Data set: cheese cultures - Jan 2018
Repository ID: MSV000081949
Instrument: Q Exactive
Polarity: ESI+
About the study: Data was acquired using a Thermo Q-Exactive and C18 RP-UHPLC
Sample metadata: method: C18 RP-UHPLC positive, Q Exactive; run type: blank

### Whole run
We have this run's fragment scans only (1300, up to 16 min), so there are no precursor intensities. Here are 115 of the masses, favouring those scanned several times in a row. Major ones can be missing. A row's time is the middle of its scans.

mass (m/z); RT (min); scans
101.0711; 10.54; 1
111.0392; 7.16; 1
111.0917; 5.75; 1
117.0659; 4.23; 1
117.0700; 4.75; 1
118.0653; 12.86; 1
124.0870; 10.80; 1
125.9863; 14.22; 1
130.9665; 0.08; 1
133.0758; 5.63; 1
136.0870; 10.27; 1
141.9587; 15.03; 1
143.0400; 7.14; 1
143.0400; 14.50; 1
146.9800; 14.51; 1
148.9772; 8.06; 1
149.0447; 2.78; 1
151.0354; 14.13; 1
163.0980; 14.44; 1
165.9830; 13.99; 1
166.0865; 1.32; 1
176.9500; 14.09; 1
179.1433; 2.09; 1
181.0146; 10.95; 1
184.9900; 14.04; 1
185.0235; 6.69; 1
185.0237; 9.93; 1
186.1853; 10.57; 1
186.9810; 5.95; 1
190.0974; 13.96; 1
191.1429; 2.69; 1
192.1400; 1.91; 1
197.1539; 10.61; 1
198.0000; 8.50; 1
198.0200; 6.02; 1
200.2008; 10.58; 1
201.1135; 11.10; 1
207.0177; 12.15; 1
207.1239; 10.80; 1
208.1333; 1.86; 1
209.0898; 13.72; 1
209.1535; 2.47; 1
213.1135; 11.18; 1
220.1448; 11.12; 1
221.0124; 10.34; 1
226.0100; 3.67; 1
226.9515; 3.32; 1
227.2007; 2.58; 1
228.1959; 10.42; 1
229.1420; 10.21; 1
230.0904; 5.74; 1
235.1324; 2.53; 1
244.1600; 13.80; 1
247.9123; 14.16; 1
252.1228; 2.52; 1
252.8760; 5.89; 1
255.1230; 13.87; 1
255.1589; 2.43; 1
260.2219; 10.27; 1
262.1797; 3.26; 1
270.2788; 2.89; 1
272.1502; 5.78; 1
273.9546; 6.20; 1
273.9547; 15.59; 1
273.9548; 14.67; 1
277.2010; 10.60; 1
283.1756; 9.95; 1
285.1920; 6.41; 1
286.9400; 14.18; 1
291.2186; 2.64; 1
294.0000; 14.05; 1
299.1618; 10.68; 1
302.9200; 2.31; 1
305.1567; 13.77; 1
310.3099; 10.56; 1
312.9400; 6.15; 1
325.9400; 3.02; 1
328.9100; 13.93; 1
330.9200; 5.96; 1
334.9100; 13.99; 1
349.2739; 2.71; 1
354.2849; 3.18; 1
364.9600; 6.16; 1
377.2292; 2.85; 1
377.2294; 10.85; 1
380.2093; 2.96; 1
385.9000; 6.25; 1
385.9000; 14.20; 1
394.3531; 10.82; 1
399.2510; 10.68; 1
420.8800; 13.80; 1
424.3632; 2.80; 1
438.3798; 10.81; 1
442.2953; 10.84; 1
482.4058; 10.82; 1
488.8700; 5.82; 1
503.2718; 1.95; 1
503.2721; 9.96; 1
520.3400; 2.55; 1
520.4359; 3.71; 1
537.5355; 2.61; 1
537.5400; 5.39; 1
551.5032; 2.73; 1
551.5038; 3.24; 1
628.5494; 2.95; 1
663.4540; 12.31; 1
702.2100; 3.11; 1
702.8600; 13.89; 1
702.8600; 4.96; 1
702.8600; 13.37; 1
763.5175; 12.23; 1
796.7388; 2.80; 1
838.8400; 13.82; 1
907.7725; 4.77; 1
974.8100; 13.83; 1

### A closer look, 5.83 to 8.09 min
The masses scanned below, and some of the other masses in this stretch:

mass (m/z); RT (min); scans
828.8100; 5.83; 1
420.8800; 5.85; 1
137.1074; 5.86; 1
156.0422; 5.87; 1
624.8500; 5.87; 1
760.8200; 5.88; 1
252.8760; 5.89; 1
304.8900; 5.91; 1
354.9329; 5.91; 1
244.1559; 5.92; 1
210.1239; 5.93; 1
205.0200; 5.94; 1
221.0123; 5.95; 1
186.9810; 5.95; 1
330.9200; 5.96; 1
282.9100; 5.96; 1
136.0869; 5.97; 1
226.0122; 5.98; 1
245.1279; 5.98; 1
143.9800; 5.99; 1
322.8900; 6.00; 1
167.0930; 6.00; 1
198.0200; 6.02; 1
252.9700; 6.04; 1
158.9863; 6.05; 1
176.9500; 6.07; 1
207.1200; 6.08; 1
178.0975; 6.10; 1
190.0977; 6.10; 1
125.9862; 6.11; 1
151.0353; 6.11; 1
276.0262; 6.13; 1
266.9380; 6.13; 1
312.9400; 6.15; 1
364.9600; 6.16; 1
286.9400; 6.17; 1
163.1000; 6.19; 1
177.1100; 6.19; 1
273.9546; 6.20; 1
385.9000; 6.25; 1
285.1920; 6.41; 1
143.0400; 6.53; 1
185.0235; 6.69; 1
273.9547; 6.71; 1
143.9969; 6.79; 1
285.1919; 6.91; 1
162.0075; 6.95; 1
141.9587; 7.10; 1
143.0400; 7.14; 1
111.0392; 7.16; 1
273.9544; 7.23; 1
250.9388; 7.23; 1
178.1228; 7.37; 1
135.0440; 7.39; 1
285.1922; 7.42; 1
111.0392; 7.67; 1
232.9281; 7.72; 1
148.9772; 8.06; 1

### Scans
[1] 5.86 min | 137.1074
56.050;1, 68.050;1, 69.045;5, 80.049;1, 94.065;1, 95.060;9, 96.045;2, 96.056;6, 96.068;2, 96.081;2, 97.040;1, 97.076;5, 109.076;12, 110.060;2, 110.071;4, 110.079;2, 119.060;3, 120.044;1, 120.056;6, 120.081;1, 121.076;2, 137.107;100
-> Ion formula C8H13N2+; adduct and structure open.
Chance of each structure for C8H12N2 [M+H]+: 2-ethyl-3,5-dimethylpyrazine, CCc1ncc(C)nc1C 0.07; 2,3,5,6-Tetramethylpyrazine, Cc1nc(C)c(C)nc1C 0.06; 3-Ethyl-2,5-dimethylpyrazine, CCc1nc(C)cnc1C 0.06; 2-Isopropyl-5-methylpyrazine, Cc1cnc(C(C)C)cn1 0.04; 5-Ethyl-2,3-dimethylpyrazine, CCc1cnc(C)c(C)n1 0.03; not listed 0.74

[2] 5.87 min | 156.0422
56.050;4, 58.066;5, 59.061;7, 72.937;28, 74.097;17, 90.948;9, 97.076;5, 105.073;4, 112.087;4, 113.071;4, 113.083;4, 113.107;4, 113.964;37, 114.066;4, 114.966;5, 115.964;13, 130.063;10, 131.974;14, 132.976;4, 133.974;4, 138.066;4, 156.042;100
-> Likely inorganic or metal-containing ion. This scan alone may not settle the call.

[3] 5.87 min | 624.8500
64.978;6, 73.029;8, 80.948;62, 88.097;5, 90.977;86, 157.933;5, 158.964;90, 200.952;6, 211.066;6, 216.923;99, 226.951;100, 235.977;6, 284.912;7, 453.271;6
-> Likely inorganic or metal-containing ion.

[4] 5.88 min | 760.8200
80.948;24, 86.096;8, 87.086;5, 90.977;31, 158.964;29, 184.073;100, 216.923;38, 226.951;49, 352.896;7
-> Reads as salt cluster ion (C10H10O20ClNa12+).

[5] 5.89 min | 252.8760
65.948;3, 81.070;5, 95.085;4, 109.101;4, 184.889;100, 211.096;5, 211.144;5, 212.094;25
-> Likely inorganic or metal-containing ion. This scan alone may not settle the call.

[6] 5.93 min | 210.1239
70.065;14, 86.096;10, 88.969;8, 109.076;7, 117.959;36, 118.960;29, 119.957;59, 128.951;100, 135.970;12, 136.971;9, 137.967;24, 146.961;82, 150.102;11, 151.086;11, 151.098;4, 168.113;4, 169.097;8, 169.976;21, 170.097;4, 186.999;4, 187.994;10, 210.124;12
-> Neutral losses: C2H4O2 to 150.102. Tentative composition C10H16N3O2+. This scan alone may not settle the call. Some main peaks are unassigned, so the spectrum may be mixed.

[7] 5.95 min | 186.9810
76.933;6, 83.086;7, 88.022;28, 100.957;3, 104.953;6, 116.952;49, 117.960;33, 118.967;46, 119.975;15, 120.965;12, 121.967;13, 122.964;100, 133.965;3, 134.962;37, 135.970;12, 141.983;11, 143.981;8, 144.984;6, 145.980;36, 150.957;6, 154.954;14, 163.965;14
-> Likely inorganic or metal-containing ion.

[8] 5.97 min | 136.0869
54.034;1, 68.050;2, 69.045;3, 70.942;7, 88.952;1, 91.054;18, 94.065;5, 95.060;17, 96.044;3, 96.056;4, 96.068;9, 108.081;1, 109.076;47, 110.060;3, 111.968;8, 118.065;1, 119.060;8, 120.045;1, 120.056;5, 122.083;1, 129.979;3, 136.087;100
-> Fragment formulas: 109.076 C6H9N2+, 95.060 C5H7N2+. Ion formula C7H10N3+; adduct and structure open.

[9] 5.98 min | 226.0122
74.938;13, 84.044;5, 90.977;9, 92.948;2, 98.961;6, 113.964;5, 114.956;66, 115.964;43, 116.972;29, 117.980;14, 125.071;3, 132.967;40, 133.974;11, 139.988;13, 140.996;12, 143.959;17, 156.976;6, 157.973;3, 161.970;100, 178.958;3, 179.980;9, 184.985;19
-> Likely inorganic or metal-containing ion.

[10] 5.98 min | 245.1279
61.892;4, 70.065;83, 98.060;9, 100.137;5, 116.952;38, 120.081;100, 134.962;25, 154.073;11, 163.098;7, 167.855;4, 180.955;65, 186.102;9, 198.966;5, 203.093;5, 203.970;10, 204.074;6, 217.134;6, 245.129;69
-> Fragment formulas: 217.134 C13H17N2O+, 120.081 C8H10N+, 98.060 C5H8NO+, 70.065 C4H8N+. Ion C14H17N2O2+, likely [M+H]+ of C14H16N2O2; structure open.
Chance of each structure for C14H16N2O2 [M+H]+: cyclo(L-Phe-D-Pro), O=C1NC(Cc2ccccc2)C(=O)N2CCCC12 0.39; not listed 0.61

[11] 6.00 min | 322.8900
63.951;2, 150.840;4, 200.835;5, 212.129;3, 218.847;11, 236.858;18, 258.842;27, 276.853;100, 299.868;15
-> Likely inorganic or metal-containing ion.

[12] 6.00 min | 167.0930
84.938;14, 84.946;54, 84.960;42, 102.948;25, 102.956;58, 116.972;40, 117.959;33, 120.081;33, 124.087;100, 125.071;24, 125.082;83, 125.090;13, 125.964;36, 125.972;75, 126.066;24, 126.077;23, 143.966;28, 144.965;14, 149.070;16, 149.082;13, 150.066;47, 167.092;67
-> Neutral losses: NH3 to 150.066, H2O to 149.082, C2H2O to 125.082, HNCO to 124.087. Ion C7H11N4O+, likely [M+H]+ of C7H10N4O; structure open. Some main peaks are unassigned, so the spectrum may be mixed.

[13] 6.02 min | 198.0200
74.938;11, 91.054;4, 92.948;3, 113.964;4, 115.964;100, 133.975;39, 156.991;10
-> Likely inorganic or metal-containing ion.

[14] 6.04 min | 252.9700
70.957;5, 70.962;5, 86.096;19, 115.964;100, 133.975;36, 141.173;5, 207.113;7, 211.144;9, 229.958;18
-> Likely inorganic or metal-containing ion.

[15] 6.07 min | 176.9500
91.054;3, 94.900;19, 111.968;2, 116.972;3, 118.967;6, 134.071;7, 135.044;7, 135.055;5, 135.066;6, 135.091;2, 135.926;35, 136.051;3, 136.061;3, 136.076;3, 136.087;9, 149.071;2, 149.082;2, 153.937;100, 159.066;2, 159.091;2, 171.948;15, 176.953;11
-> Likely inorganic or metal-containing ion.

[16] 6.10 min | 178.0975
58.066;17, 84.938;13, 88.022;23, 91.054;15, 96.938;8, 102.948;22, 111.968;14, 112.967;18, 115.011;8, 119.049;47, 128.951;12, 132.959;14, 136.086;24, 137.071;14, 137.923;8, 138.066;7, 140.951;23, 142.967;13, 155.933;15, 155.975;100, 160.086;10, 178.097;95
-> Neutral losses: H2O to 160.086, C2H2O to 136.086. Tentative composition C9H12N3O+. The call may need more than this one scan.

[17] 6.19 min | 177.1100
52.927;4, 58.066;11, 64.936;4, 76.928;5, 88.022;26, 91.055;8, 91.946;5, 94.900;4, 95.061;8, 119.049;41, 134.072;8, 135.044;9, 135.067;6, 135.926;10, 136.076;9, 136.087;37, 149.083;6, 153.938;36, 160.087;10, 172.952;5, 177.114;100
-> Small ions: 95.061 C5H7N2+, 58.066 C3H8N+. No confident formula. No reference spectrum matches.

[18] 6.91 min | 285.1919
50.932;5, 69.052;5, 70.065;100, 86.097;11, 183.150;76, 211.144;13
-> Tentatively Melanocyte-inhibiting factor, CC(C)CC(NC(=O)C1CCCN1)C(=O)NCC(N)=O or a related isomer (C13H24N4O3, [M+H]+).

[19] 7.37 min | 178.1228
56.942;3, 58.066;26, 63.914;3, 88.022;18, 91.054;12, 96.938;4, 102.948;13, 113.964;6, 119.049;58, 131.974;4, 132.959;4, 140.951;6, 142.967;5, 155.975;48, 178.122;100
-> Assigned product ions: 119.049 C8H7O+, 91.054 C7H7+, 58.066 C3H8N+. Ion formula C11H16NO+; adduct and structure open.
Chance of each structure for C11H16NO [M]+: trimethyl(phenacyl)azanium, C[N+](C)(C)CC(=O)c1ccccc1 0.23; (3-formylphenyl)methyl-trimethylazanium, C[N+](C)(C)Cc1cccc(C=O)c1 0.18; (2-formylphenyl)methyl-trimethylazanium, C[N+](C)(C)Cc1ccccc1C=O 0.17; (4-formylphenyl)methyl-trimethylazanium, C[N+](C)(C)Cc1ccc(C=O)cc1 0.04; not listed 0.38

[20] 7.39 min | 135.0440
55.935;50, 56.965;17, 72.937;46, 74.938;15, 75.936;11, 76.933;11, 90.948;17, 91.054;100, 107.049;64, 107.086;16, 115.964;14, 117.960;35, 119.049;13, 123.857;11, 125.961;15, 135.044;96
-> Neutral losses: CO to 107.049, CO2 to 91.054. Fragments: 107.049 C7H7O+, 91.054 C7H7+. Ion formula C8H7O2+; adduct and structure open.

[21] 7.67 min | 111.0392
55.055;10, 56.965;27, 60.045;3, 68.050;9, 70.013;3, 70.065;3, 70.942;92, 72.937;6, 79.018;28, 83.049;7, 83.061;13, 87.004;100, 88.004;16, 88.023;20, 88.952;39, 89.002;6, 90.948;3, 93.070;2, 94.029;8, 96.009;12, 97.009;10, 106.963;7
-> No confident formula. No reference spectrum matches.

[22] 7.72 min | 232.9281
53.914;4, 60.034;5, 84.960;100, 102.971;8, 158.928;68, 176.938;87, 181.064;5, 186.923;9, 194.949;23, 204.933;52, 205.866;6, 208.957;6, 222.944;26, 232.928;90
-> Likely inorganic or metal-containing ion.

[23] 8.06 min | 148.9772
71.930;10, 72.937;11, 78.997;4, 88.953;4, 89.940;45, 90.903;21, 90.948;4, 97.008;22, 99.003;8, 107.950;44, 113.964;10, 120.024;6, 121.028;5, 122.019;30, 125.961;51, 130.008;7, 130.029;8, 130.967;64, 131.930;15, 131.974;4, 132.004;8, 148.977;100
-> Likely inorganic or metal-containing ion.

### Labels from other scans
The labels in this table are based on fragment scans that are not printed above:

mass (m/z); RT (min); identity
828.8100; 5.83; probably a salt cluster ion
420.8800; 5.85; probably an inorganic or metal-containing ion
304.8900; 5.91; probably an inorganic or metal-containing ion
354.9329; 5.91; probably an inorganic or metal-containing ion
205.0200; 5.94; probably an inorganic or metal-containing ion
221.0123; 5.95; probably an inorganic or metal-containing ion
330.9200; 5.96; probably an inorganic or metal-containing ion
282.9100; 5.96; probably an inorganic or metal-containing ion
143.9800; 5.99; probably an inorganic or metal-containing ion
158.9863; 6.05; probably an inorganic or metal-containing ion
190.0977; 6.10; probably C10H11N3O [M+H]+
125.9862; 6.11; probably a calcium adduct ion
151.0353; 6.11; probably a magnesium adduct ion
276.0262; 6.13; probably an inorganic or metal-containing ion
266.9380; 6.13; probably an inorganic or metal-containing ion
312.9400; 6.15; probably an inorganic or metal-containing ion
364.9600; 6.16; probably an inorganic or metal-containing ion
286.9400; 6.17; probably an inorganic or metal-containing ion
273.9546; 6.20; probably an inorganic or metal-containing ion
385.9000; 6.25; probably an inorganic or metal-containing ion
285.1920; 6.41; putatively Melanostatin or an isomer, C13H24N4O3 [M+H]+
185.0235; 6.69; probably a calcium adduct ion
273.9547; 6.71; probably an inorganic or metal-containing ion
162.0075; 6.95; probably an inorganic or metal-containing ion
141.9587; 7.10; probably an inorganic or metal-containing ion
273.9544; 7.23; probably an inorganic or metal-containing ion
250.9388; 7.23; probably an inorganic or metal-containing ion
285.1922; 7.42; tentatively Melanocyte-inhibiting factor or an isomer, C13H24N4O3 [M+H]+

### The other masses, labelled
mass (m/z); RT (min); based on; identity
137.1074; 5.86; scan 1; C8H13N2+
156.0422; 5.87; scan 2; probably an inorganic or metal-containing ion
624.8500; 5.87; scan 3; probably an inorganic or metal-containing ion
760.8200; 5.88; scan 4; probably a salt cluster ion
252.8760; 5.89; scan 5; probably an inorganic or metal-containing ion
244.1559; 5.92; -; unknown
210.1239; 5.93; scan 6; tentatively C10H16N3O2+ (the spectrum may be mixed)
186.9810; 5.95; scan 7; probably an inorganic or metal-containing ion
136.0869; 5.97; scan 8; C7H10N3+
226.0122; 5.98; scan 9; probably an inorganic or metal-containing ion
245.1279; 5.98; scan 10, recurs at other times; probably C14H16N2O2 [M+H]+ (perhaps background, or a peak's tail)
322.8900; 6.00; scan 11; probably an inorganic or metal-containing ion
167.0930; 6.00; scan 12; probably C7H10N4O [M+H]+ (the spectrum may be mixed)
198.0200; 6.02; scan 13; probably an inorganic or metal-containing ion
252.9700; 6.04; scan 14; probably an inorganic or metal-containing ion
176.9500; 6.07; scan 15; probably an inorganic or metal-containing ion
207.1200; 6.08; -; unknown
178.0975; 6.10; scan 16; tentatively C9H12N3O+
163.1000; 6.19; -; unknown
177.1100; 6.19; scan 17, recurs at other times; unknown (perhaps background, or a peak's tail)
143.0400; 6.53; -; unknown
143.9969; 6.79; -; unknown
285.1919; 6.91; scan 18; tentatively Melanocyte-inhibiting factor or an isomer, C13H24N4O3 [M+H]+
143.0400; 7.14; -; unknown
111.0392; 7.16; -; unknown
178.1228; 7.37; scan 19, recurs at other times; C11H16NO+ (perhaps background, or a peak's tail)
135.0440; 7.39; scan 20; probably C8H7O2+
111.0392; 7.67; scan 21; unknown
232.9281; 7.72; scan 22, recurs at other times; probably an inorganic or metal-containing ion (perhaps background, or a peak's tail)
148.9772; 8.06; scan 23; probably an inorganic or metal-containing ion